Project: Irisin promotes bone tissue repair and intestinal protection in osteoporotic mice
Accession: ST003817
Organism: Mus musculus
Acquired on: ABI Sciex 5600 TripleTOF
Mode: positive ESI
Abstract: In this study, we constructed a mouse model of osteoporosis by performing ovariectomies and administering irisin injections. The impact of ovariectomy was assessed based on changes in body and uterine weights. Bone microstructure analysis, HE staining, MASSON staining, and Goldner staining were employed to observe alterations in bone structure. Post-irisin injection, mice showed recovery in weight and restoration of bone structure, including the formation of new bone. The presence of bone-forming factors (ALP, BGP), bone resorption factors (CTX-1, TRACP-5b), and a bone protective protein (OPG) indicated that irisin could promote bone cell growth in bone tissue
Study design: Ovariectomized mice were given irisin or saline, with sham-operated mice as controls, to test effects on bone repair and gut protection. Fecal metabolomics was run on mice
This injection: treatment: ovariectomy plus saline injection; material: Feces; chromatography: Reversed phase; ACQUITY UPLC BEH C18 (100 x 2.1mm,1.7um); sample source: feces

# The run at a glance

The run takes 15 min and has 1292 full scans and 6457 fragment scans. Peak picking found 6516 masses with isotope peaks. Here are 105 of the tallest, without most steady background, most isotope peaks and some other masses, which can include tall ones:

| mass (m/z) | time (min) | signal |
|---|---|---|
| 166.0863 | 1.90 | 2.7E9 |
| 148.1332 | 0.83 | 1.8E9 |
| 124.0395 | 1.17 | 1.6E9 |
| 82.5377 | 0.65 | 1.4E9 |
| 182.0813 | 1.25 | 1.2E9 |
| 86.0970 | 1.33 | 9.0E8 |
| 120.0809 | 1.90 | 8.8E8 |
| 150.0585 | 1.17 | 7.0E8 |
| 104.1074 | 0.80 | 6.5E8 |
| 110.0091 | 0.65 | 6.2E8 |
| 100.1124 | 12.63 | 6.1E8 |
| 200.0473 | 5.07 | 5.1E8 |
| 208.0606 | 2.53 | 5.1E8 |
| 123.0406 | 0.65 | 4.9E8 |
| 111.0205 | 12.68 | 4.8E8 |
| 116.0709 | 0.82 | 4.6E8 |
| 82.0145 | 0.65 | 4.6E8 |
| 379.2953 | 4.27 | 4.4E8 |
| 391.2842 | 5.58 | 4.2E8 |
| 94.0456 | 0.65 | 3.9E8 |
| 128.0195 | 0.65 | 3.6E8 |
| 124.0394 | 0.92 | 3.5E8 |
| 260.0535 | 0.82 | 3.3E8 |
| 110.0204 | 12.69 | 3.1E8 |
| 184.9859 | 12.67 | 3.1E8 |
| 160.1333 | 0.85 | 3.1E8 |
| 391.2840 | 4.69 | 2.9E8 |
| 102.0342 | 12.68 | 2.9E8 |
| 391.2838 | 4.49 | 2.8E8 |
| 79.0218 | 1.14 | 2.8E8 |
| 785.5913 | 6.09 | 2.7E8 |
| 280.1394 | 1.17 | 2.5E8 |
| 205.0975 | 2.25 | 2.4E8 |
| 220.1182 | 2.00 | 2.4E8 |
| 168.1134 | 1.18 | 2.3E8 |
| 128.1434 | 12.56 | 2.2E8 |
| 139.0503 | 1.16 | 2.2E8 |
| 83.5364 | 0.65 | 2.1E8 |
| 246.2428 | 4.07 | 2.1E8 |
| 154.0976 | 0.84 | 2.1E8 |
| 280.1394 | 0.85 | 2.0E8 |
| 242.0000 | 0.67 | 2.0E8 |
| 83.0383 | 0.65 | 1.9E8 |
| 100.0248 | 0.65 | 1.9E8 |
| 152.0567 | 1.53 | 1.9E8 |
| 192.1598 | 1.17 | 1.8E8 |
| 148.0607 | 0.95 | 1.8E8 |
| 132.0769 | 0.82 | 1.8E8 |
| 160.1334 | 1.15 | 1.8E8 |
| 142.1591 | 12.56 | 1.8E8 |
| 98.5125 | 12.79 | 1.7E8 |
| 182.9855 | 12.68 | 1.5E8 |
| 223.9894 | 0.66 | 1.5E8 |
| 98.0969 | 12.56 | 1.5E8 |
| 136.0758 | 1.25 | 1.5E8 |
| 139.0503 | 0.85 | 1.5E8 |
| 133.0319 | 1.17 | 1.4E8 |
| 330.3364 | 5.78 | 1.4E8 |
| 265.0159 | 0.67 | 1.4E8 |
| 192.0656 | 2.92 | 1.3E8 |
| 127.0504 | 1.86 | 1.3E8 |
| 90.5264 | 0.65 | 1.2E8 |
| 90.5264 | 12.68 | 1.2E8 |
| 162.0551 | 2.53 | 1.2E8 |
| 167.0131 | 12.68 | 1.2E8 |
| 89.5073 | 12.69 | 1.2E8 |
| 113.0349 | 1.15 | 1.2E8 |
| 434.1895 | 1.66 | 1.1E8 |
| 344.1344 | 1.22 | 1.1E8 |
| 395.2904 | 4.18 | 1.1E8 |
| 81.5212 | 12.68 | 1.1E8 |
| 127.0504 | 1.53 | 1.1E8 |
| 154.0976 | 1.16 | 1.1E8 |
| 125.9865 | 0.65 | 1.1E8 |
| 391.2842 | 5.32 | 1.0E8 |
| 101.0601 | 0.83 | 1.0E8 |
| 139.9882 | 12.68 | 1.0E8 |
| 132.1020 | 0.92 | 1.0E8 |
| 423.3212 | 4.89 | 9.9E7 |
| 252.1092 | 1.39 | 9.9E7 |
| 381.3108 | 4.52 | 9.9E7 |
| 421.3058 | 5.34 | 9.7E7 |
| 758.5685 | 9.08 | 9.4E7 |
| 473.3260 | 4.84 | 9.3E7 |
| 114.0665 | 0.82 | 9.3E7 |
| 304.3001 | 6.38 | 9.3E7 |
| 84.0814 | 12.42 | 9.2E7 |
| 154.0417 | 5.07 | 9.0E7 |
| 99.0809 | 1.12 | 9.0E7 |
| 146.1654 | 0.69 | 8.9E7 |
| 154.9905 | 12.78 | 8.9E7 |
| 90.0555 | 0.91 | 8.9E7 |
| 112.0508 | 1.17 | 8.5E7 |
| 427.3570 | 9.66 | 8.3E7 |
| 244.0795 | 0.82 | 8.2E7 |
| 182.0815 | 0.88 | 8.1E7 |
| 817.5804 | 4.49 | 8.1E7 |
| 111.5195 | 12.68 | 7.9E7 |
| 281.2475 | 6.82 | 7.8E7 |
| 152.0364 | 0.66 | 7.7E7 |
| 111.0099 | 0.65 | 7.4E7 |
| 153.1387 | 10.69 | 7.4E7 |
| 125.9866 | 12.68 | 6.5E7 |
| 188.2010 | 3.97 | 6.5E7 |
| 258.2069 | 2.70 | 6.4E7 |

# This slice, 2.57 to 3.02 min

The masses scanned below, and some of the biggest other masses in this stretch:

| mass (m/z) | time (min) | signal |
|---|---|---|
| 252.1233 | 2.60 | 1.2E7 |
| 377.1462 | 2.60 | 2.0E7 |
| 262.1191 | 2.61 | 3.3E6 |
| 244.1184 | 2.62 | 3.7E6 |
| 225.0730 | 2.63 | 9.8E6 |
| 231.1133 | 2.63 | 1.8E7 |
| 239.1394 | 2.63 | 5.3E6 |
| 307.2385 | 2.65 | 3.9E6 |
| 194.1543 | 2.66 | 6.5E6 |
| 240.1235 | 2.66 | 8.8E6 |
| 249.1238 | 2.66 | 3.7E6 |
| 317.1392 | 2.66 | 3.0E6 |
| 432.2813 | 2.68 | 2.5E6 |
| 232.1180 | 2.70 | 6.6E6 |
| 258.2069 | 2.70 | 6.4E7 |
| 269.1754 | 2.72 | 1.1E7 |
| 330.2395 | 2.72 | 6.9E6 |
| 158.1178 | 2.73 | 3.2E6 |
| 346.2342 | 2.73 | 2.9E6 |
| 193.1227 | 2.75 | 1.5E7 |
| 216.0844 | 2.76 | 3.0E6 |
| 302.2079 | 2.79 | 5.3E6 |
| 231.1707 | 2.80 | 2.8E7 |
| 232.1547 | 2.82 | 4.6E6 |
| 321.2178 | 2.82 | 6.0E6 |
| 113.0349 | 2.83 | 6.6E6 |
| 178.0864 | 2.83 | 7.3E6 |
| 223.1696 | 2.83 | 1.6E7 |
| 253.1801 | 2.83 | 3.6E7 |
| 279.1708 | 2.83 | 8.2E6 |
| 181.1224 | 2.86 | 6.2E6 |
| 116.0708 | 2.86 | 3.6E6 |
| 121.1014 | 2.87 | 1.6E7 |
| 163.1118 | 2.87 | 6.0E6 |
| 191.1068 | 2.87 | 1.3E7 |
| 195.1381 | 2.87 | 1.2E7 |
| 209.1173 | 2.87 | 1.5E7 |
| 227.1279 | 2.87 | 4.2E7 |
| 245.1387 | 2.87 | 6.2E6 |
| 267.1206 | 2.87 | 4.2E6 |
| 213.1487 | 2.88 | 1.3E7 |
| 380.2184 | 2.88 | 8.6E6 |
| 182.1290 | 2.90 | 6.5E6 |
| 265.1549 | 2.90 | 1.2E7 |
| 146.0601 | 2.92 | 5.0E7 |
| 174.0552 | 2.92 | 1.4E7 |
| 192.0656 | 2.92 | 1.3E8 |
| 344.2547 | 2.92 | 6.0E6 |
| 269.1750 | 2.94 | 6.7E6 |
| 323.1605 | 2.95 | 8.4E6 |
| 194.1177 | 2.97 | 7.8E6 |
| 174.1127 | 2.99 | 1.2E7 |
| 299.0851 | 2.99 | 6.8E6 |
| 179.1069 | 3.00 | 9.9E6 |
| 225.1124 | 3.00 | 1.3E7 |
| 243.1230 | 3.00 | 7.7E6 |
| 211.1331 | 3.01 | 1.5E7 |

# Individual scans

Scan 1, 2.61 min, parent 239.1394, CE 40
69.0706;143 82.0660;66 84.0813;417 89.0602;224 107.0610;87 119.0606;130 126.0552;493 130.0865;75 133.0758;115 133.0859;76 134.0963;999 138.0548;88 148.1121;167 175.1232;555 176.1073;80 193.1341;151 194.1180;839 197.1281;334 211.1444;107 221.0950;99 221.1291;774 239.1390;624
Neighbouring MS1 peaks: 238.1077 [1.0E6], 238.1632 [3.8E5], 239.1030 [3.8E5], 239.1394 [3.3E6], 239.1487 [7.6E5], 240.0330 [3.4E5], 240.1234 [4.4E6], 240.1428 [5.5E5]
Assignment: C12H19N2O3+; most likely C12H18N2O3 as [M+H]+. No structure assigned. Confidence 0.74.
Peaks:
  239.1390 = precursor
  221.1291 = C12H17N2O2+ loss of H2O
  211.1444 = C11H19N2O2+ loss of CO
  194.1180 = C11H16NO2+ loss of CH3NO
  193.1341 = C11H17N2O+ loss of CH2O2
  176.1073 = C11H14NO+ loss of CH5NO2
  175.1232 = C11H15N2+ loss of CH2O2 + H2O
  148.1121 = C10H14N+ loss of C2H5NO3
  138.0548 = C7H8NO2+
  134.0963 = C9H12N+
  133.0758 = C8H9N2+
  130.0865 = C6H12NO2+
  126.0552 = C6H8NO2+
  119.0606 = C7H7N2+
  107.0610 = C6H7N2+
  84.0813 = C5H10N+
  82.0660 = C5H8N+
  69.0706 = C5H9+

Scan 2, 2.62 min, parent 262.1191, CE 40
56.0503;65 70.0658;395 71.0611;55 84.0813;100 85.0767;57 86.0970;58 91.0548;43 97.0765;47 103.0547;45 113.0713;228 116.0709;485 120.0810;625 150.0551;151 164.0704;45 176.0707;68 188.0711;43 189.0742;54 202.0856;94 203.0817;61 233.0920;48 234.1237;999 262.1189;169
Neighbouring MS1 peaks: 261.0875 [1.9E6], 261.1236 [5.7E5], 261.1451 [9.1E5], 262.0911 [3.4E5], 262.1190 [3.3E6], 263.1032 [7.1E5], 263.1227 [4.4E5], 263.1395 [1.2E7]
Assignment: Best ion formula, uncertain: C13H16N3O3+. Confidence 0.66.
Peaks:
  262.1189 = precursor
  234.1237 = C12H16N3O2+ loss of CO
  233.0920 = C12H13N2O3+ loss of CH3N
  203.0817 = C11H11N2O2+ loss of C2H5NO
  188.0711 = C11H10NO2+ loss of C2H6N2O
  176.0707 = C10H10NO2+ loss of C3H6N2O
  164.0704 = C9H10NO2+ loss of C4H6N2O
  150.0551 = C8H8NO2+
  120.0810 = C8H10N+
  116.0709 = C5H10NO2+
  113.0713 = C5H9N2O+
  103.0547 = C8H7+
  97.0765 = C5H9N2+
  91.0548 = C7H7+
  86.0970 = C5H12N+
  85.0767 = C4H9N2+
  84.0813 = C5H10N+
  71.0611 = C3H7N2+
  70.0658 = C4H8N+
  56.0503 = C3H6N+

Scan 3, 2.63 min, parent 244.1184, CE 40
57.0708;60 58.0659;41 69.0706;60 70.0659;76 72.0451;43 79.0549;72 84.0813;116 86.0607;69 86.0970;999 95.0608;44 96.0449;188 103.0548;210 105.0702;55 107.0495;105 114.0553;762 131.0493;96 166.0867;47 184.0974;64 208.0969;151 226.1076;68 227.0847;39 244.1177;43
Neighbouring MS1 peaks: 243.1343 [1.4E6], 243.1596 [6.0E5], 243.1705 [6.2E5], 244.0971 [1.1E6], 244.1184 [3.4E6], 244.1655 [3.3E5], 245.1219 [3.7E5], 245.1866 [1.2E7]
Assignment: Ion formula C11H18NO5+; adduct and structure open. Confidence 0.97.
Peaks:
  244.1177 = precursor
  226.1076 = C11H16NO4+ loss of H2O
  208.0969 = C11H14NO3+ loss of 2 H2O
  184.0974 = C9H14NO3+ loss of C2H4O2
  166.0867 = C9H12NO2+ loss of C2H6O3
  131.0493 = C9H7O+
  114.0553 = C5H8NO2+
  107.0495 = C7H7O+
  105.0702 = C8H9+
  103.0548 = C8H7+
  96.0449 = C5H6NO+
  86.0970 = C5H12N+
  86.0607 = C4H8NO+
  84.0813 = C5H10N+
  79.0549 = C6H7+
  72.0451 = C3H6NO+
  70.0659 = C4H8N+
  69.0706 = C5H9+
  58.0659 = C3H8N+
  57.0708 = C4H9+

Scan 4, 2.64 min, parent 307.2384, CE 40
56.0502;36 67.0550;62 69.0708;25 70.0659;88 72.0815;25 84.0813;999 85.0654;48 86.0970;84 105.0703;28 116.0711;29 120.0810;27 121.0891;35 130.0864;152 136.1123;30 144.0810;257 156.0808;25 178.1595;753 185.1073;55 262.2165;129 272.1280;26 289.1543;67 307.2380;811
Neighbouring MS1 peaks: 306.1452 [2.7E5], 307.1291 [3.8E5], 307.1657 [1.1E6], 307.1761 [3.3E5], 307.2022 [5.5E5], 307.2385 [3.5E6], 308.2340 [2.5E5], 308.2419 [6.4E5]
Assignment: Ion formula C18H31N2O2+; adduct and structure open. Confidence 0.98. Class: Carboxylic acids and derivatives.
Peaks:
  307.2380 = precursor
  262.2165 = C17H28NO+ loss of CH3NO
  178.1595 = C12H20N+
  144.0810 = C10H10N+
  130.0864 = C6H12NO2+
  86.0970 = C5H12N+
  85.0654 = C5H9O+
  84.0813 = C5H10N+
  70.0659 = C4H8N+
  67.0550 = C5H7+

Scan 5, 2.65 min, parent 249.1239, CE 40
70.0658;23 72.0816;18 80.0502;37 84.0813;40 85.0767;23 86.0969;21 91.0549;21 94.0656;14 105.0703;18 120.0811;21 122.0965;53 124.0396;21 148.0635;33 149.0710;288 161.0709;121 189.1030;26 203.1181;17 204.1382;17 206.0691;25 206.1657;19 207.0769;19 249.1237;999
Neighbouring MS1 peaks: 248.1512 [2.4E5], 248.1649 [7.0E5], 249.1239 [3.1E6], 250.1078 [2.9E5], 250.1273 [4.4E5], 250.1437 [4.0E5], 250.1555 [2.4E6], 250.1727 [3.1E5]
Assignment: Best ion formula, uncertain: C13H17N2O3+. Confidence 0.52.
Peaks:
  249.1237 = precursor
  207.0769 = C10H11N2O3+ loss of C3H6
  203.1181 = C12H15N2O+ loss of CH2O2
  189.1030 = C11H13N2O+ loss of C2H4O2
  161.0709 = C9H9N2O+ loss of C4H8O2
  149.0710 = C8H9N2O+
  148.0635 = C8H8N2O+•
  124.0396 = C6H6NO2+
  122.0965 = C8H12N+
  120.0811 = C8H10N+
  105.0703 = C8H9+
  94.0656 = C6H8N+
  91.0549 = C7H7+
  86.0969 = C5H12N+
  85.0767 = C4H9N2+
  84.0813 = C5H10N+
  80.0502 = C5H6N+
  72.0816 = C4H10N+
  70.0658 = C4H8N+

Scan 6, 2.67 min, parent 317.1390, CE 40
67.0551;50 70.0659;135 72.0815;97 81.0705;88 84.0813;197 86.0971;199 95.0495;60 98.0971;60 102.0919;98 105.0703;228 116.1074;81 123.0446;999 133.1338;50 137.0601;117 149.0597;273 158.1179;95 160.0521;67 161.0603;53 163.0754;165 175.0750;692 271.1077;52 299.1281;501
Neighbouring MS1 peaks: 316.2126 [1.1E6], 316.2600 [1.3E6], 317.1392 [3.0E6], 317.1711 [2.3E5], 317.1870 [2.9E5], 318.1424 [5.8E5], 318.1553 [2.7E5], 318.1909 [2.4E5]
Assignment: By mass alone: 158.1179 C8H16NO2+, 123.0446 C7H7O2+, 116.1074 C6H14NO+, 105.0703 C8H9+, 102.0919 C5H12NO+, 98.0971 C6H12N+, 95.0495 C6H7O+, 86.0971 C5H12N+, 84.0813 C5H10N+, 81.0705 C6H9+, 72.0815 C4H10N+, 70.0659 C4H8N+. Commonly read as 86.0971 (leucine or isoleucine immonium), 84.0813 (lysine or pipecolate immonium), though other structures fit.

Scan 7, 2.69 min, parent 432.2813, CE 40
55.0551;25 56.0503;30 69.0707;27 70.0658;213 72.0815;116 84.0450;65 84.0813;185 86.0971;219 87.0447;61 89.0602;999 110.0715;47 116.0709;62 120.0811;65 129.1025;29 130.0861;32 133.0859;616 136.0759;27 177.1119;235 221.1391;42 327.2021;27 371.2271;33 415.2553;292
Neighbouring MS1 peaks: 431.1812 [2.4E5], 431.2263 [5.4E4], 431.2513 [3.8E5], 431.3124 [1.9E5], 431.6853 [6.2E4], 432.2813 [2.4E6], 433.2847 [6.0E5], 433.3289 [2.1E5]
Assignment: Ion formula C18H42NO10+; adduct and structure open. Confidence 1.00.
Peaks:
  415.2553 = C18H39O10+ loss of NH3
  221.1391 = C10H21O5+
  177.1119 = C8H17O4+
  133.0859 = C6H13O3+
  89.0602 = C4H9O2+
  87.0447 = C4H7O2+

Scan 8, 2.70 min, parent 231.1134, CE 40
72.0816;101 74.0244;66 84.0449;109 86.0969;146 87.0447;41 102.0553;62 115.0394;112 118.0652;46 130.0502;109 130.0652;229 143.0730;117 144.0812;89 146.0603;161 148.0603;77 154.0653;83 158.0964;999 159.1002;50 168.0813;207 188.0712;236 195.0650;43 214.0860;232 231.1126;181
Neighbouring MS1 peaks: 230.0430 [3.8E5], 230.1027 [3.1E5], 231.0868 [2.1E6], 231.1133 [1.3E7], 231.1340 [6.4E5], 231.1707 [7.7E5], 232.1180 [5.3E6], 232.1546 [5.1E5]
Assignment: Tentative: Tetrahydroharman-3-carboxylic acid (C13H14N2O2, [M+H]+), O=C(O)C1Cc2c([nH]c3ccccc23)C(C)N1, or a close isomer.
Peaks:
  231.1126 = precursor
  188.0712 = C11H10NO2+ loss of C2H5N
  168.0813 = C12H10N+ loss of CH5NO2
  158.0964 = C11H12N+ loss of C2H3NO2
  154.0653 = C11H8N+ loss of C2H7NO2
  146.0603 = C9H8NO+ loss of C4H7NO
  144.0812 = C10H10N+ loss of C3H5NO2
  143.0730 = C10H9N+•
  130.0652 = C9H8N+
  118.0652 = C8H8N+
  102.0553 = C4H8NO2+
  74.0244 = C2H4NO2+

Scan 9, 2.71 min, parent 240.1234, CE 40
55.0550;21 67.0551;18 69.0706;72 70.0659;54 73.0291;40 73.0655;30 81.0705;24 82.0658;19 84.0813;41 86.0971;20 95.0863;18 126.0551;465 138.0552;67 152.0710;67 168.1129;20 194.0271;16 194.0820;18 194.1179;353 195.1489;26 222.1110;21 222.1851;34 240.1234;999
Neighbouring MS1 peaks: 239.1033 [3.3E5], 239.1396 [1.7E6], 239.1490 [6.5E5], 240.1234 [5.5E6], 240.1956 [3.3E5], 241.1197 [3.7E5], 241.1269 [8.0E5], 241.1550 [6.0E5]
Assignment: C12H18NO4+; most likely C12H17NO4 as [M+H]+. No structure assigned. Confidence 0.94.
Chance of each structure for C12H17NO4 [M+H]+:
  Cc1c(O)c(=O)ccn1C(CC(C)C)C(=O)O (14%)
  Cc1cc(O)cc(=O)n1C(CC(C)C)C(=O)O (10%)
  CCC(C)C(C(=O)O)n1ccc(=O)c(O)c1C (4%)
  not listed (72%)
Peaks:
  240.1234 = precursor
  194.1179 = C11H16NO2+ loss of CH2O2
  152.0710 = C8H10NO2+ loss of C4H8O2
  138.0552 = C7H8NO2+
  126.0551 = C6H8NO2+
  86.0971 = C5H12N+
  84.0813 = C5H10N+
  82.0658 = C5H8N+
  81.0705 = C6H9+
  73.0655 = C4H9O+
  73.0291 = C3H5O2+
  70.0659 = C4H8N+
  69.0706 = C5H9+
  55.0550 = C4H7+

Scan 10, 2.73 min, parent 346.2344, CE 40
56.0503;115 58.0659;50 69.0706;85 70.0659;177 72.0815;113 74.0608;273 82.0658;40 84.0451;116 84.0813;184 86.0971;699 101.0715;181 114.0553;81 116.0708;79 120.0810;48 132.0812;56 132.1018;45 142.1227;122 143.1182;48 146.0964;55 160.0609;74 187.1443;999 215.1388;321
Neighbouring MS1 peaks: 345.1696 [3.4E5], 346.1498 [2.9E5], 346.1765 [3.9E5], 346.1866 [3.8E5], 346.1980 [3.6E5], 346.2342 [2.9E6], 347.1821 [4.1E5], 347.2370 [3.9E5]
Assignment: C16H32N3O5+; most likely C16H31N3O5 as [M+H]+. No structure assigned. Confidence 0.96. Class: Polypeptides.
Chance of each structure for C16H31N3O5 [M+H]+:
  Thr-Ile-Ile, CCC(C)C(NC(=O)C(NC(=O)C(N)C(C)O)C(C)CC)C(=O)O (13%)
  Thr-Ile-Leu, CCC(C)C(NC(=O)C(N)C(C)O)C(=O)NC(CC(C)C)C(=O)O (7%)
  Thr-Leu-Ile, CCC(C)C(NC(=O)C(CC(C)C)NC(=O)C(N)C(C)O)C(=O)O (5%)
  not listed (75%)
Peaks:
  215.1388 = C10H19N2O3+
  187.1443 = C9H19N2O2+
  160.0609 = C6H10NO4+
  146.0964 = C10H12N+
  143.1182 = C7H15N2O+
  142.1227 = C8H16NO+
  132.1018 = C6H14NO2+
  132.0812 = C9H10N+
  120.0810 = C8H10N+
  116.0708 = C5H10NO2+
  114.0553 = C5H8NO2+
  101.0715 = C4H9N2O+
  86.0971 = C5H12N+
  84.0813 = C5H10N+
  84.0451 = C4H6NO+
  82.0658 = C5H8N+
  74.0608 = C3H8NO+
  72.0815 = C4H10N+
  70.0659 = C4H8N+
  69.0706 = C5H9+
  58.0659 = C3H8N+
  56.0503 = C3H6N+

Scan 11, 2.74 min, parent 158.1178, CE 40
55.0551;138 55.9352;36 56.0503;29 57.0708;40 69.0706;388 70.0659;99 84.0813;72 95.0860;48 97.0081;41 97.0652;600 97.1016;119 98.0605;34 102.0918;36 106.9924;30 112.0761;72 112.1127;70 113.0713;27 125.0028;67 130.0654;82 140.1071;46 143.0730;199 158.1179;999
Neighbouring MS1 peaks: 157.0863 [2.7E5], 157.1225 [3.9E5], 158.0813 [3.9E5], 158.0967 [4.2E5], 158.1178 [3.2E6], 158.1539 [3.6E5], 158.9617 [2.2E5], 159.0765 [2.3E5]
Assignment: Ion formula C8H16NO2+; adduct and structure open. Confidence 1.00.
Peaks:
  158.1179 = precursor
  140.1071 = C8H14NO+ loss of H2O
  112.1127 = C7H14N+ loss of CH2O2
  112.0761 = C6H10NO+ loss of C2H6O
  102.0918 = C5H12NO+ loss of C3H4O
  98.0605 = C5H8NO+ loss of C3H8O
  97.1016 = C7H13+ loss of CH3NO2
  97.0652 = C6H9O+ loss of C2H7NO
  95.0860 = C7H11+ loss of CH5NO2
  84.0813 = C5H10N+ loss of C3H6O2
  70.0659 = C4H8N+ loss of C4H8O2
  69.0706 = C5H9+ loss of C3H7NO2
  57.0708 = C4H9+
  56.0503 = C3H6N+
  55.0551 = C4H7+

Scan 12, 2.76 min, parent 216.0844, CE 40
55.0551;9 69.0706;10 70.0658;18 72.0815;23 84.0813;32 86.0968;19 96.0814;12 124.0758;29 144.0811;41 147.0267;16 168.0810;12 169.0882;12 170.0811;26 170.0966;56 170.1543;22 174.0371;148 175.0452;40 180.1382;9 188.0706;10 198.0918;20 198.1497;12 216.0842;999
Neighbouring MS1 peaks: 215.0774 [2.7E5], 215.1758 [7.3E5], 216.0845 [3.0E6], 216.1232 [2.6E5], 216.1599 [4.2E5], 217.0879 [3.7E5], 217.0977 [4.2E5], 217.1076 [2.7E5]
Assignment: Formula only (level 4): C13H13NS, [M+H]+.
Peaks:
  216.0842 = precursor
  175.0452 = C10H9NS+•
  174.0371 = C10H8NS+ loss of C3H6
  170.0966 = C12H12N+ loss of CH2S
  168.0810 = C12H10N+ loss of CH4S
  147.0267 = C9H7S+ loss of C4H7N
  144.0811 = C10H10N+ loss of C3H4S
  96.0814 = C6H10N+
  84.0813 = C5H10N+
  70.0658 = C4H8N+
  69.0706 = C5H9+
  55.0551 = C4H7+

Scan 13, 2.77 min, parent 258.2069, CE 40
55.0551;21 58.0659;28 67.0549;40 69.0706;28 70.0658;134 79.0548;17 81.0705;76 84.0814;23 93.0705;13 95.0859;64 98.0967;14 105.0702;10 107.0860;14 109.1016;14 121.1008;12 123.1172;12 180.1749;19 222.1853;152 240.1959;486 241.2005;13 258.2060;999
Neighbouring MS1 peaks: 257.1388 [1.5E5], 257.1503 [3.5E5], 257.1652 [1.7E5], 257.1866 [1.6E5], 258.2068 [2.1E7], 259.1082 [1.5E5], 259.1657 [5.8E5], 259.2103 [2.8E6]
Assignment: C14H28NO3+; most likely C14H27NO3 as [M+H]+. No structure assigned. Confidence 0.99.
Chance of each structure for C14H27NO3 [M+H]+:
  CC1NC(CCCCCCCC(=O)O)CCC1O (46%)
  not listed (54%)
Peaks:
  258.2060 = precursor
  240.1959 = C14H26NO2+ loss of H2O
  222.1853 = C14H24NO+ loss of 2 H2O
  95.0859 = C7H11+
  84.0814 = C5H10N+
  81.0705 = C6H9+
  70.0658 = C4H8N+
  69.0706 = C5H9+
  67.0549 = C5H7+
  58.0659 = C3H8N+
  55.0551 = C4H7+

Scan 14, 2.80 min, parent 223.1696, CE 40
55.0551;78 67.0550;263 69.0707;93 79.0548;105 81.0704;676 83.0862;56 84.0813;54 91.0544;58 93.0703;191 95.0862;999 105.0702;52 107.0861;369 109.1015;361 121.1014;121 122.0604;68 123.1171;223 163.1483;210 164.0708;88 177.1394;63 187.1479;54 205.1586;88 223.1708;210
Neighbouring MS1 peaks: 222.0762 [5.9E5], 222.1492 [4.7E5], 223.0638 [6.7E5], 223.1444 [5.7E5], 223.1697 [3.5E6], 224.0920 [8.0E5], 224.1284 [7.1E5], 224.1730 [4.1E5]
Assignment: Ion formula C14H23O2+; adduct and structure open. Confidence 1.00.
Peaks:
  223.1708 = precursor
  205.1586 = C14H21O+ loss of H2O
  187.1479 = C14H19+ loss of 2 H2O
  163.1483 = C12H19+ loss of C2H4O2
  123.1171 = C9H15+
  121.1014 = C9H13+
  109.1015 = C8H13+
  107.0861 = C8H11+
  105.0702 = C8H9+
  95.0862 = C7H11+
  93.0703 = C7H9+
  91.0544 = C7H7+
  83.0862 = C6H11+
  81.0704 = C6H9+
  79.0548 = C6H7+
  69.0707 = C5H9+
  67.0550 = C5H7+
  55.0551 = C4H7+

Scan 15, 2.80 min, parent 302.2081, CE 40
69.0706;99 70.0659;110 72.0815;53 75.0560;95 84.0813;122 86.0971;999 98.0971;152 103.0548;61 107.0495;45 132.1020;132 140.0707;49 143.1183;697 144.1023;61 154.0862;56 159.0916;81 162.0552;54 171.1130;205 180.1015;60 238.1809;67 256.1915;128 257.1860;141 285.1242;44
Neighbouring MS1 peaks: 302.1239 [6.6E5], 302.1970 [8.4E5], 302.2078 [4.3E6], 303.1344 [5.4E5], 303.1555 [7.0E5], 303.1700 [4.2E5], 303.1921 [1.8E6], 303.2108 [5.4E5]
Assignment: C14H28N3O4+; most likely C14H27N3O4 as [M+H]+. No structure assigned. Confidence 0.91.
Chance of each structure for C14H27N3O4 [M+H]+:
  Gly-Ile-Ile, CCC(C)C(NC(=O)C(NC(=O)CN)C(C)CC)C(=O)O (17%)
  Gly-Leu-Ile, CCC(C)C(NC(=O)C(CC(C)C)NC(=O)CN)C(=O)O (5%)
  Gly-Ile-Leu, CCC(C)C(NC(=O)CN)C(=O)NC(CC(C)C)C(=O)O (4%)
  not listed (74%)
Peaks:
  257.1860 = C13H25N2O3+ loss of CH3NO
  171.1130 = C8H15N2O2+
  162.0552 = C9H8NO2+
  159.0916 = C10H11N2+
  154.0862 = C8H12NO2+
  144.1023 = C7H14NO2+
  143.1183 = C7H15N2O+
  140.0707 = C7H10NO2+
  132.1020 = C6H14NO2+
  107.0495 = C7H7O+
  103.0548 = C8H7+
  98.0971 = C6H12N+
  86.0971 = C5H12N+
  84.0813 = C5H10N+
  75.0560 = C2H7N2O+
  72.0815 = C4H10N+
  70.0659 = C4H8N+
  69.0706 = C5H9+

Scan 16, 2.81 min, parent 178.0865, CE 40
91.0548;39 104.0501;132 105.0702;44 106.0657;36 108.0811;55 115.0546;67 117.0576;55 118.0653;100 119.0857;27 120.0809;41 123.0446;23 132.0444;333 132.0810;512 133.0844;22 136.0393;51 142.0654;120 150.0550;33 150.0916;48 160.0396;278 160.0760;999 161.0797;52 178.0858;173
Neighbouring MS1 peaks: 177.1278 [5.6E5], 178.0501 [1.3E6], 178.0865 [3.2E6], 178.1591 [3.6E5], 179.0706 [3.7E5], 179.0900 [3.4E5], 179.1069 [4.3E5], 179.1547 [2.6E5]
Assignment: Ion formula C10H12NO2+; adduct and structure open. Confidence 1.00.
Peaks:
  178.0858 = precursor
  160.0760 = C10H10NO+ loss of H2O
  150.0916 = C9H12NO+ loss of CO
  142.0654 = C10H8N+ loss of 2 H2O
  136.0393 = C7H6NO2+ loss of C3H6
  132.0810 = C9H10N+ loss of CH2O2
  132.0444 = C8H6NO+ loss of C2H6O
  120.0809 = C8H10N+ loss of C2H2O2
  118.0653 = C8H8N+ loss of C2H4O2
  115.0546 = C9H7+ loss of CH5NO2
  108.0811 = C7H10N+ loss of C3H2O2
  105.0702 = C8H9+ loss of C2H3NO2
  104.0501 = C7H6N+ loss of C3H6O2

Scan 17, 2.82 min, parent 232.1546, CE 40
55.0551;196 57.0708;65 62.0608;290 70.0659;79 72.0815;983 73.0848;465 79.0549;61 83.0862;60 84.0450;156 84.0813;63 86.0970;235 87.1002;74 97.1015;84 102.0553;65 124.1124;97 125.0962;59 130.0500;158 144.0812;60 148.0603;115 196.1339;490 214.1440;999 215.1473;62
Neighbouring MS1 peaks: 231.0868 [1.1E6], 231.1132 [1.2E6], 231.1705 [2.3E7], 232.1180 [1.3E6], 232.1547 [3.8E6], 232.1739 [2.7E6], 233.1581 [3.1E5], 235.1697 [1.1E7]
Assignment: Ion formula C11H22NO4+; adduct and structure open. Confidence 0.99.
Peaks:
  214.1440 = C11H20NO3+ loss of H2O
  196.1339 = C11H18NO2+ loss of 2 H2O
  148.0603 = C5H10NO4+ loss of C6H12
  144.0812 = C10H10N+
  130.0500 = C5H8NO3+
  125.0962 = C8H13O+
  124.1124 = C8H14N+
  102.0553 = C4H8NO2+
  97.1015 = C7H13+
  86.0970 = C5H12N+
  84.0813 = C5H10N+
  84.0450 = C4H6NO+
  83.0862 = C6H11+
  79.0549 = C6H7+
  72.0815 = C4H10N+
  70.0659 = C4H8N+
  62.0608 = C2H8NO+
  57.0708 = C4H9+
  55.0551 = C4H7+

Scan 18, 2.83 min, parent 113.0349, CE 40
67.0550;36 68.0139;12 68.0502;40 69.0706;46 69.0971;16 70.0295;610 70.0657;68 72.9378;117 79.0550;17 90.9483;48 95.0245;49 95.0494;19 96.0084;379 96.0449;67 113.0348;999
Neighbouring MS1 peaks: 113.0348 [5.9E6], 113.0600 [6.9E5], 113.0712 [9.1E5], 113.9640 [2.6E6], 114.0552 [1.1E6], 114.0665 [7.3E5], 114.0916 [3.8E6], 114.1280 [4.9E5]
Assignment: C4H5N2O2+; most likely C4H4N2O2 as [M+H]+. No structure assigned. Confidence 0.98.
Chance of each structure for C4H4N2O2 [M+H]+:
  Uracil, O=c1cc[nH]c(=O)[nH]1 (38%)
  not listed (62%)
Peaks:
  113.0348 = precursor
  96.0084 = C4H2NO2+ loss of NH3
  95.0245 = C4H3N2O+ loss of H2O
  70.0295 = C3H4NO+ loss of HNCO

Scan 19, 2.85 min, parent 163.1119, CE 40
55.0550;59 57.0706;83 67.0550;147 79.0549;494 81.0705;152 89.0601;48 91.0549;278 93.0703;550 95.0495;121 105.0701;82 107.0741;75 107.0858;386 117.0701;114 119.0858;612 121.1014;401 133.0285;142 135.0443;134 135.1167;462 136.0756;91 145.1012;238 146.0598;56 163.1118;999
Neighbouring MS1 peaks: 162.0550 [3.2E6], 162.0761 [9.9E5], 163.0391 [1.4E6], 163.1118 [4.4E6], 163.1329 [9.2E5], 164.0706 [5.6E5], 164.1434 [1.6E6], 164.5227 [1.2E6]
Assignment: Ion formula C11H15O+; adduct and structure open. Confidence 1.00.
Peaks:
  163.1118 = precursor
  145.1012 = C11H13+ loss of H2O
  135.1167 = C10H15+ loss of CO
  121.1014 = C9H13+ loss of C2H2O
  119.0858 = C9H11+ loss of C2H4O
  117.0701 = C9H9+ loss of C2H6O
  107.0858 = C8H11+ loss of C3H4O
  105.0701 = C8H9+ loss of C3H6O
  95.0495 = C6H7O+ loss of C5H8
  93.0703 = C7H9+ loss of C4H6O
  91.0549 = C7H7+ loss of C4H8O
  81.0705 = C6H9+ loss of C5H6O
  79.0549 = C6H7+ loss of C5H8O
  67.0550 = C5H7+ loss of C6H8O
  57.0706 = C4H9+
  55.0550 = C4H7+

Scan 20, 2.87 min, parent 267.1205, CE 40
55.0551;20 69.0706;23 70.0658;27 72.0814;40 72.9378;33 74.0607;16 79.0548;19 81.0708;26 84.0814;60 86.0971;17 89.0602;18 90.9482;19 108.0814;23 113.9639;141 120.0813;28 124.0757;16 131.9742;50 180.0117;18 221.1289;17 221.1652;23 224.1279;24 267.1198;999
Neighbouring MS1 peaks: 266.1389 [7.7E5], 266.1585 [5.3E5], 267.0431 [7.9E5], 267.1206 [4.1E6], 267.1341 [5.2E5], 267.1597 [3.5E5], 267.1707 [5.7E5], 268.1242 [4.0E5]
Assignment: By mass alone: 120.0813 C8H10N+, 108.0814 C7H10N+, 89.0602 C4H9O2+, 86.0971 C5H12N+, 84.0814 C5H10N+, 81.0708 C6H9+, 79.0548 C6H7+, 74.0607 C3H8NO+, 72.0814 C4H10N+, 70.0658 C4H8N+, 69.0706 C5H9+, 55.0551 C4H7+. Commonly read as 120.0813 (phenylalanine immonium), 84.0814 (lysine or pipecolate immonium), 70.0658 (proline immonium), though other structures fit.

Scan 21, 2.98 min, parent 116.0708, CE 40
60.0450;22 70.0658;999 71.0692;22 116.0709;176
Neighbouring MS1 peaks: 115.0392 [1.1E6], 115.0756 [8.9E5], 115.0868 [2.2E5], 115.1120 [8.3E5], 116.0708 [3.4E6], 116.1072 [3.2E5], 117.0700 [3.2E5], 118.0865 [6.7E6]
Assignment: Ion formula C5H10NO2+; adduct and structure open. Confidence 1.00. Class: Carboxylic acids and derivatives.
Peaks:
  116.0709 = precursor
  70.0658 = C4H8N+ loss of CH2O2

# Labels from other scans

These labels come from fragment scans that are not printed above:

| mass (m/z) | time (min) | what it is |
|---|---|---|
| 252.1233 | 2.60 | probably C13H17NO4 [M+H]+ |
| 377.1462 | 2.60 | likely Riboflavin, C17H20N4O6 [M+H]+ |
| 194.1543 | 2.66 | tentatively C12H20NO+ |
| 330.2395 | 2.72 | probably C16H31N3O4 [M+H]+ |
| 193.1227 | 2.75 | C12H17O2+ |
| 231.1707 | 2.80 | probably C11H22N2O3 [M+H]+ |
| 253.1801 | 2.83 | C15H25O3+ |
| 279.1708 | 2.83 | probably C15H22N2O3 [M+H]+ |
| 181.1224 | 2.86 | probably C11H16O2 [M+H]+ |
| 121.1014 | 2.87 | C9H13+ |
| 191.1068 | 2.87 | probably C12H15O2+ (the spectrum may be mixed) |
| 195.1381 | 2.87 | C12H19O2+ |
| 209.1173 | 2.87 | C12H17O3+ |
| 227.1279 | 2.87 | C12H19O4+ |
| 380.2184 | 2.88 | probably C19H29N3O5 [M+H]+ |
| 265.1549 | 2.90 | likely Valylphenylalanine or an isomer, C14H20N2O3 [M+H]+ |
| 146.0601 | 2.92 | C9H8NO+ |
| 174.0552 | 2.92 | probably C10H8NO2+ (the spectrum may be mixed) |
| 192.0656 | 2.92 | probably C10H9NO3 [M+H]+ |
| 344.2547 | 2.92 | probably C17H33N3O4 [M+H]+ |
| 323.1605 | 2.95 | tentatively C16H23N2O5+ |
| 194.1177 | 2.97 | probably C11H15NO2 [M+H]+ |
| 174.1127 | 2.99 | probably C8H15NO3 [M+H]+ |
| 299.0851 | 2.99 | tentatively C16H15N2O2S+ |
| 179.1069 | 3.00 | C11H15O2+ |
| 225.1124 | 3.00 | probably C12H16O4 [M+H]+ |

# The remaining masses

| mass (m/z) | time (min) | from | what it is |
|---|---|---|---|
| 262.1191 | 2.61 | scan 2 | tentatively C13H16N3O3+ |
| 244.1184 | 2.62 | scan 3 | C11H18NO5+ |
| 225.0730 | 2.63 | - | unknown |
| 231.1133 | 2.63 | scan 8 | tentatively Tetrahydroharman-3-carboxylic acid or an isomer, C13H14N2O2 [M+H]+ |
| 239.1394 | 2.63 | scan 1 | probably C12H18N2O3 [M+H]+ |
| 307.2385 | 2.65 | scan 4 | C18H31N2O2+ |
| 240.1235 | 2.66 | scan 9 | probably C12H17NO4 [M+H]+ |
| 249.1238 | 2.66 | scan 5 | tentatively C13H17N2O3+ |
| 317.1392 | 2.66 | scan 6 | unknown |
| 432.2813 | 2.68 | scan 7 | C18H42NO10+ |
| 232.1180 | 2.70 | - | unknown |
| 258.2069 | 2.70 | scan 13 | probably C14H27NO3 [M+H]+ |
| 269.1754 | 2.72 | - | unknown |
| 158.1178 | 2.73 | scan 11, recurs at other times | C8H16NO2+ (perhaps background, or a peak's tail) |
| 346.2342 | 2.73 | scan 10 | probably C16H31N3O5 [M+H]+ |
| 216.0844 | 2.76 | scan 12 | probably C13H13NS [M+H]+ |
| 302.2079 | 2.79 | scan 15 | probably C14H27N3O4 [M+H]+ |
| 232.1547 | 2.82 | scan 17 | C11H22NO4+ |
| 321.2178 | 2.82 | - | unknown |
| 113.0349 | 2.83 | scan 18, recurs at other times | probably C4H4N2O2 [M+H]+ (perhaps background, or a peak's tail) |
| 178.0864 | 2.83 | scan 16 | C10H12NO2+ |
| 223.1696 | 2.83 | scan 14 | C14H23O2+ |
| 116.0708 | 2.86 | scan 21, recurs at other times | C5H10NO2+ (perhaps background, or a peak's tail) |
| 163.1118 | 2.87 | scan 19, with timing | probably [M+H-H2O]+ of the molecule that gives 181.1224 (C11H16O2) |
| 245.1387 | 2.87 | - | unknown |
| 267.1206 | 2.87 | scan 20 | unknown |
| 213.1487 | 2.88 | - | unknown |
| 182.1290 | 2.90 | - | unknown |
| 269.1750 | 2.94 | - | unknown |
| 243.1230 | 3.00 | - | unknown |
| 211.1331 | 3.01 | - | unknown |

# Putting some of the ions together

- At 2.86 min, 2 masses probably come from one molecule, C11H16O2: 181.1224 [M+H]+ and 163.1118 [M+H-H2O]+.